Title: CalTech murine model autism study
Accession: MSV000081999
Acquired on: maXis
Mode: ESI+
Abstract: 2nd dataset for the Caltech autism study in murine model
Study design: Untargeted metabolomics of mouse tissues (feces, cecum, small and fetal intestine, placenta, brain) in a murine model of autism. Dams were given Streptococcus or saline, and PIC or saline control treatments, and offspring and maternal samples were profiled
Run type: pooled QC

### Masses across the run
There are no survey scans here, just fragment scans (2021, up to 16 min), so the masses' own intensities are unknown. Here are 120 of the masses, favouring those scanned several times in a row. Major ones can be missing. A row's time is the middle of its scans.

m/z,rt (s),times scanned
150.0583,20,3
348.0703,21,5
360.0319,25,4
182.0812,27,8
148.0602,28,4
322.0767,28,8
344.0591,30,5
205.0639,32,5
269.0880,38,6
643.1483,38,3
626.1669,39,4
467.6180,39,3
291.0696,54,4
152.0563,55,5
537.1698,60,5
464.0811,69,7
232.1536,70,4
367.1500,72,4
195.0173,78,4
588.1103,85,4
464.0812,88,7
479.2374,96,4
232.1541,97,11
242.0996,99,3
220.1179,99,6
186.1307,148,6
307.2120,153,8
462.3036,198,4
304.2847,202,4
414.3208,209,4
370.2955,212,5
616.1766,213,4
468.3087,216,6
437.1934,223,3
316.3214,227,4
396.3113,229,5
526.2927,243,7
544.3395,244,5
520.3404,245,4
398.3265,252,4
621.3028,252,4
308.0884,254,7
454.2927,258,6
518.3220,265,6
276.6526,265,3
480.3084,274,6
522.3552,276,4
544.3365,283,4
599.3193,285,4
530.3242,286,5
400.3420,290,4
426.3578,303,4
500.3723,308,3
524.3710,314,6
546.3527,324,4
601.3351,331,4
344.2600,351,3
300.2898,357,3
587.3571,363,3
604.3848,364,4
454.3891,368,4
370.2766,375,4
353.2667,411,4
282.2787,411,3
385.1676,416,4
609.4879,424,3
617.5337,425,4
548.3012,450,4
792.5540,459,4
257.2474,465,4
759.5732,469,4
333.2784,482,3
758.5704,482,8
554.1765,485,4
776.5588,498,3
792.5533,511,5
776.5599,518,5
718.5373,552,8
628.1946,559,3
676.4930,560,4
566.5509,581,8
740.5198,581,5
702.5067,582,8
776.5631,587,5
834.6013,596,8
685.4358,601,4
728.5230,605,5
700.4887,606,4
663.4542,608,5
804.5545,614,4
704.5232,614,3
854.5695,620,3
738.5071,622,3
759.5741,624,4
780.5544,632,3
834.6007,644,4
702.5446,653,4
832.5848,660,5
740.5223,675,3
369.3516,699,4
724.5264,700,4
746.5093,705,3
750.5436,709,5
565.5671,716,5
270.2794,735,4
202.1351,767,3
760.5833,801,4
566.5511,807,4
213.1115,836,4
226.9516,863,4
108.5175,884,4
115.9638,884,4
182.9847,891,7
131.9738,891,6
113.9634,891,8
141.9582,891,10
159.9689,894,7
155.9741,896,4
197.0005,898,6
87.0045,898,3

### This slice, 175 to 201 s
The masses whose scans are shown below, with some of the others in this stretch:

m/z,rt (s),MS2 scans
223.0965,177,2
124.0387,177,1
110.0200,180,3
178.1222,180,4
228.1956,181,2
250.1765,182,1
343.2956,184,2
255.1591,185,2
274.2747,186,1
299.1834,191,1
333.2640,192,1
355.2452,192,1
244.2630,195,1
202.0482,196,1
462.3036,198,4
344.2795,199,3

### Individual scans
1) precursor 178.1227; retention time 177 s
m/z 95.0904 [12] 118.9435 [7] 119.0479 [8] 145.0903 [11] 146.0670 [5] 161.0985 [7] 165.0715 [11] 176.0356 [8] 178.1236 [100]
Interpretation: Best ion formula, uncertain: C11H16NO+.

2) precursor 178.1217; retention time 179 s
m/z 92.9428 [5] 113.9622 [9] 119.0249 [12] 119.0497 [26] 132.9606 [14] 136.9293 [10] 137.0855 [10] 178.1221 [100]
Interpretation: Best ion formula, uncertain: C11H16NO+. This scan alone may not settle the call.

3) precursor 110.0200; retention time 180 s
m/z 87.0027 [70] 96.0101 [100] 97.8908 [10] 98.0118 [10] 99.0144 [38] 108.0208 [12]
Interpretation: Likely inorganic or metal-containing ion. This scan alone may not settle the call.

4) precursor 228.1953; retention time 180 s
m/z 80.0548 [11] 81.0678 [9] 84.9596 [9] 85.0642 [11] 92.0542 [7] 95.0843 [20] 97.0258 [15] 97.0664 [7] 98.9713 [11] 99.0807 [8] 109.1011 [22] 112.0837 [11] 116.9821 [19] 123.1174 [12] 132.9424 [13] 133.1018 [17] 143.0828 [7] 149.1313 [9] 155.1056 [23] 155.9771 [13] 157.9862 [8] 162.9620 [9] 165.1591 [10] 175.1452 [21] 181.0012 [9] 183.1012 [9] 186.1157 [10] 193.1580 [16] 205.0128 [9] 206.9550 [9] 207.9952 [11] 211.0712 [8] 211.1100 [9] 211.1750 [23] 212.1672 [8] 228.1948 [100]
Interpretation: Best ion formula, uncertain: C13H26NO2+.

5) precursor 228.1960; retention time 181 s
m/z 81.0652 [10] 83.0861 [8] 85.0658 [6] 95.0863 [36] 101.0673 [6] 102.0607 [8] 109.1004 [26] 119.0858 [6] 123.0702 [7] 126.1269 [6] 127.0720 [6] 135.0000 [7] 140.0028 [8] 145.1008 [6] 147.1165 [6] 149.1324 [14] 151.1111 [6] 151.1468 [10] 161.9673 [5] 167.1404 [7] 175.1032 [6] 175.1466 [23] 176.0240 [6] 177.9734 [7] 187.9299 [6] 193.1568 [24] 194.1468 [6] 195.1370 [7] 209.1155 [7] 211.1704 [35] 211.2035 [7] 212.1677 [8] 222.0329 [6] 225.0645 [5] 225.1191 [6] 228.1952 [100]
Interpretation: [M+H]+ of C13H25NO2, probably 1-(heptan-2-ylamino)cyclopentane-1-carboxylic acid, CCCCCC(C)NC1(C(=O)O)CCCC1.

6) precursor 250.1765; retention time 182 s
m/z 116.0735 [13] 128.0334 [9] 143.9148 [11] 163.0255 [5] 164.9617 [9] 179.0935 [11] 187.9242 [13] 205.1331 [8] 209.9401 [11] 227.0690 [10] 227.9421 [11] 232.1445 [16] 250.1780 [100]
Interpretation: Ion formula C13H25NNaO2+; adduct and structure open. Another ion of the same compound would help confirm this.

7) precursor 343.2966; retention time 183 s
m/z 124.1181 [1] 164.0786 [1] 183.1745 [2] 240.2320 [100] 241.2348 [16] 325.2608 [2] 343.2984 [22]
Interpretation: Ion formula C19H39N2O3+; adduct and structure open. Likely class: Carboxylic acids and derivatives.
Peak formulas, by exact mass: 343.2984 C19H39N2O3+ (precursor) | 240.2320 C15H30NO+

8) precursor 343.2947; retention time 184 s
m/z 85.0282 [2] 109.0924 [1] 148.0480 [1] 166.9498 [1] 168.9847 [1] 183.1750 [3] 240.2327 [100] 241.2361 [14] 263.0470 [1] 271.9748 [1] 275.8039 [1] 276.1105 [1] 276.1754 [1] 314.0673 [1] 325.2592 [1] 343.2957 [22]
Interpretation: Ion formula C19H39N2O3+; adduct and structure open. Likely class: Carboxylic acids and derivatives.
Peak formulas, by exact mass: 343.2957 C19H39N2O3+ (precursor) | 240.2327 C15H30NO+

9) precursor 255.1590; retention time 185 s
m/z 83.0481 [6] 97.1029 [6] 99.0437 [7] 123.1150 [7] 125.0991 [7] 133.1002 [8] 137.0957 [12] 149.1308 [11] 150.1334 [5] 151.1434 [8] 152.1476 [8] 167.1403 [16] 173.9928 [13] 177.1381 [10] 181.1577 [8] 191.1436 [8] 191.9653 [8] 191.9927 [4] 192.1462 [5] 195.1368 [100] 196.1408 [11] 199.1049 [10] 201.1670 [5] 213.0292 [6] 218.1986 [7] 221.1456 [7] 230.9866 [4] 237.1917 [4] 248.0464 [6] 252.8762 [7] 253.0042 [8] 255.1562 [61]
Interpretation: Formula candidates: C14H23O4+, score 0.10. Precursor loses C2H4O2 to 195.1368. Fragments with one fitting formula: 137.0957 C9H13O+, 99.0437 C5H7O2+.

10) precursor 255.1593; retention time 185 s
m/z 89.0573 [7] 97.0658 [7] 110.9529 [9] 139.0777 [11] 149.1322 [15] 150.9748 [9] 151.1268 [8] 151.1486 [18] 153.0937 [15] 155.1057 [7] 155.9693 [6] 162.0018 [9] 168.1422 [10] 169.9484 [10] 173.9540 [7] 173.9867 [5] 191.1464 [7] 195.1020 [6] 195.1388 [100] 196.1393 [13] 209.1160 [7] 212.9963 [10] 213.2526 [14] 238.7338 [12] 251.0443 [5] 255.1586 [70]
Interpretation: Best ion formula, uncertain: C14H23O4+. This scan alone may not settle the call.

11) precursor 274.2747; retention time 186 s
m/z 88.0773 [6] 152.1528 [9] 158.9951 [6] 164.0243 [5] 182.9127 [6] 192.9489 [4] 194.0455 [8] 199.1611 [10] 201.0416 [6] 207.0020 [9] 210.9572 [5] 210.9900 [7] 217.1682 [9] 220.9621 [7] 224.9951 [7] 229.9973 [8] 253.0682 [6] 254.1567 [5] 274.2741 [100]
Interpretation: Best ion formula, uncertain: C16H36NO2+. This scan alone may not settle the call.

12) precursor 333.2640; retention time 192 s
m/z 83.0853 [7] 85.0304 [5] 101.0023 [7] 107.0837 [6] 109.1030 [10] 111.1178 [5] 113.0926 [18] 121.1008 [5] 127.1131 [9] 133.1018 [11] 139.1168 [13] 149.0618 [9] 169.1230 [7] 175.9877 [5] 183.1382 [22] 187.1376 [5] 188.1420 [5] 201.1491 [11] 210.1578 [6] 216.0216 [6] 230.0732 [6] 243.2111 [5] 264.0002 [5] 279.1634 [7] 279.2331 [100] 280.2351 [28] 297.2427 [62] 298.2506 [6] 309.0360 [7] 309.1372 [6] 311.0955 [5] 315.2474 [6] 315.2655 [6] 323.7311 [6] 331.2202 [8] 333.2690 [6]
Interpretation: C18H37O5+; most likely C18H36O5 as [M+H]+. No structure assigned.

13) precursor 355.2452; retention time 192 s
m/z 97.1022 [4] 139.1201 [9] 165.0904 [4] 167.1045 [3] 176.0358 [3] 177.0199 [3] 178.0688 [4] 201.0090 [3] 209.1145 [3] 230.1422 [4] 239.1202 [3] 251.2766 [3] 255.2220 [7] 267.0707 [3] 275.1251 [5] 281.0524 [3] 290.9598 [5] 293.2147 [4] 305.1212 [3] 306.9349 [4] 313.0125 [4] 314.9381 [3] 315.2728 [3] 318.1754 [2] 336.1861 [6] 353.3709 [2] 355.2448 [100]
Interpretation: Comes out with scan 12, and the two masses fit one molecule, C18H36O5, as [M+H]+ there and [M+Na]+ here. That would make the ion C18H36NaO5+.

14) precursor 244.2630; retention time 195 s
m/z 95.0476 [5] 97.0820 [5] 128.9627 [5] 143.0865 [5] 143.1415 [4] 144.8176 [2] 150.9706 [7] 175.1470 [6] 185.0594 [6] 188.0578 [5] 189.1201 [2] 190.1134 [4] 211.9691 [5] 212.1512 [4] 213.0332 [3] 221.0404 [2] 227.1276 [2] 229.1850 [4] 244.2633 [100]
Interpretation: Best ion formula, uncertain: C15H34NO+. This scan alone may not settle the call.

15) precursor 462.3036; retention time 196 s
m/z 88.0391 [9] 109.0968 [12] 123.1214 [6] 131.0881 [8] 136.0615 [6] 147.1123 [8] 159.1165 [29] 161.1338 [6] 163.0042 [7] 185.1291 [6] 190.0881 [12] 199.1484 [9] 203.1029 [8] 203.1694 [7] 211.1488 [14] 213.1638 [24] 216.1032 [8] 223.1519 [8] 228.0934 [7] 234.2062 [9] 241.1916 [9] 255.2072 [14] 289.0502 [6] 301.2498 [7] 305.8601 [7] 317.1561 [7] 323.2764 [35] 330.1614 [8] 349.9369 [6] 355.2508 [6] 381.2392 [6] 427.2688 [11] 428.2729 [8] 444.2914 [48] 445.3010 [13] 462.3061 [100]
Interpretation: Formula candidates: C19H40N7O6+, score 0.09. Precursor loses H2O to 444.2914. Fragments with one fitting formula: 159.1165 C12H15+, 147.1123 C6H15N2O2+, 136.0615 C5H6N5+, 88.0391 C3H6NO2+.

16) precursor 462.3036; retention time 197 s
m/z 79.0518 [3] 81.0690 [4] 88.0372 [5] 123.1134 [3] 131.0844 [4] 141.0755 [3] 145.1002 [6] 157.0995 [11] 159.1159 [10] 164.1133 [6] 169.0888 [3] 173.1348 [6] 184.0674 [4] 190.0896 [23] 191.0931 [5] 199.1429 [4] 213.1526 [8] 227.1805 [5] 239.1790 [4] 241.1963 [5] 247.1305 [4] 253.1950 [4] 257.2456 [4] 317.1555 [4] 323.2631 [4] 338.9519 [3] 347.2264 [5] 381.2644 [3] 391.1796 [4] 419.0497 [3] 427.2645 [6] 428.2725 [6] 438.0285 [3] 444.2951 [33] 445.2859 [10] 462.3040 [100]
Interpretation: Fragments with one fitting formula: 159.1159 C12H15+.

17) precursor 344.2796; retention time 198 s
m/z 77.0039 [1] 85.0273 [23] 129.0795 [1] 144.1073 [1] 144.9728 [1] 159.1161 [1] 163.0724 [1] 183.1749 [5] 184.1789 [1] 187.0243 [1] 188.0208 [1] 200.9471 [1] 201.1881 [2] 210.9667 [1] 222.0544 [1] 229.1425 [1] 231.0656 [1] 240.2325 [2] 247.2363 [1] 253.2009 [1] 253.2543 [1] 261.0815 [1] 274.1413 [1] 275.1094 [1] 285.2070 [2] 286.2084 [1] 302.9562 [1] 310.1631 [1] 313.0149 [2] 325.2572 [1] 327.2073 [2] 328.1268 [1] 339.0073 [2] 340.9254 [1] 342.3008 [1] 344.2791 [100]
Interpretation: Ion formula C19H38NO4+; adduct and structure open.

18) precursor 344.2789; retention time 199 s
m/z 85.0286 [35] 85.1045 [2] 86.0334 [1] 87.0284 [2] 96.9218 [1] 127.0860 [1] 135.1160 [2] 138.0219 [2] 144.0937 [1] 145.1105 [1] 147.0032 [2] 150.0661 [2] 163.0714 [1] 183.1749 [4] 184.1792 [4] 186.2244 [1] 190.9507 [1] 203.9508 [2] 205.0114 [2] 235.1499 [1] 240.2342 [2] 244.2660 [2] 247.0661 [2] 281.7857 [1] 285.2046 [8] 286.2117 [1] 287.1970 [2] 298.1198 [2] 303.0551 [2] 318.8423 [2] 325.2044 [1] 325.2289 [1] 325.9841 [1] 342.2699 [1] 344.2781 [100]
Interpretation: Ion formula C19H38NO4+; adduct and structure open. Likely class: Fatty Acyls.
Peak formulas, by exact mass: 344.2781 C19H38NO4+ (precursor) | 285.2046 C16H29O4+ (C3H9N lost) | 183.1749 C12H23O+ | 135.1160 C10H15+ | 85.0286 C4H5O2+

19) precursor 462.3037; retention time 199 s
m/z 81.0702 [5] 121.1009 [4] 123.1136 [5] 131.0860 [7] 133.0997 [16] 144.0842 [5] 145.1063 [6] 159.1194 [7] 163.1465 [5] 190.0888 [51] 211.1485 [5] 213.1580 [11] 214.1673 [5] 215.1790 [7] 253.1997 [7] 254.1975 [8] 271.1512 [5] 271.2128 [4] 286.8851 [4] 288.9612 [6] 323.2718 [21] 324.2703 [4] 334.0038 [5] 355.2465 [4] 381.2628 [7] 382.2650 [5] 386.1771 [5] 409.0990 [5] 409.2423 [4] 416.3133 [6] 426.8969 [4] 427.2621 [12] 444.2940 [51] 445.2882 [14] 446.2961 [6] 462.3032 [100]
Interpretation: Best ion formula, uncertain: C27H44NO3S+.
Peak formulas, by exact mass: 462.3032 C27H44NO3S+ (precursor) | 444.2940 C27H42NO2S+ (H2O lost) | 416.3133 C26H42NO3+ (CH2S lost) | 355.2465 C24H35S+ | 324.2703 C20H38NS+ | 323.2718 C24H35+ | 271.1512 C18H23S+ | 215.1790 C16H23+ | 211.1485 C16H19+ | 190.0888 C8H16NO2S+ | 159.1194 C9H19S+ | 144.0842 C7H14NS+ | 131.0860 C10H11+ | 121.1009 C9H13+ | 81.0702 C6H9+
Possible structures for C27H43NO3S [M+H]+ (probability): CC(=O)C1CCC2C3CCC4CC(O)C(N5CCSC(C)(C)C5)CC4(C)C3C(=O)CC12C, p=0.15 | CC(=O)C1CCC2C3CCC4CCC(N5CCSC(C)(C)C5)C(O)C4(C)C3C(=O)CC12C, p=0.04 | something else, p=0.81

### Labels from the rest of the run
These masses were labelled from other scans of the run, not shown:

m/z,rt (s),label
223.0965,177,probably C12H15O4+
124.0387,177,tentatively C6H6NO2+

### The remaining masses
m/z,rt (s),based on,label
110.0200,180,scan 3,probably an inorganic or metal-containing ion
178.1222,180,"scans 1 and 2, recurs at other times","tentatively C11H16NO+ (perhaps background, or a peak's tail)"
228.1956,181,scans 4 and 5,"likely 1-(heptan-2-ylamino)cyclopentane-1-carboxylic acid, C13H25NO2 [M+H]+"
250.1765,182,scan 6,probably C13H25NNaO2+
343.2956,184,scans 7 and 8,C19H39N2O3+
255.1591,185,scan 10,tentatively C14H23O4+
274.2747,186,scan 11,tentatively C16H36NO2+
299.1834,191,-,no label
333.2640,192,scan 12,probably C18H36O5 [M+H]+
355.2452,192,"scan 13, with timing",probably [M+Na]+ of the molecule that gives 333.2640 (C18H36O5)
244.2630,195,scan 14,tentatively C15H34NO+
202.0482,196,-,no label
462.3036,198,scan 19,tentatively C27H44NO3S+
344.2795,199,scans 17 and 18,probably C19H38NO4+

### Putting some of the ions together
- At 192 s, 2 masses probably come from one molecule, C18H36O5: 333.2640 [M+H]+ and 355.2452 [M+Na]+.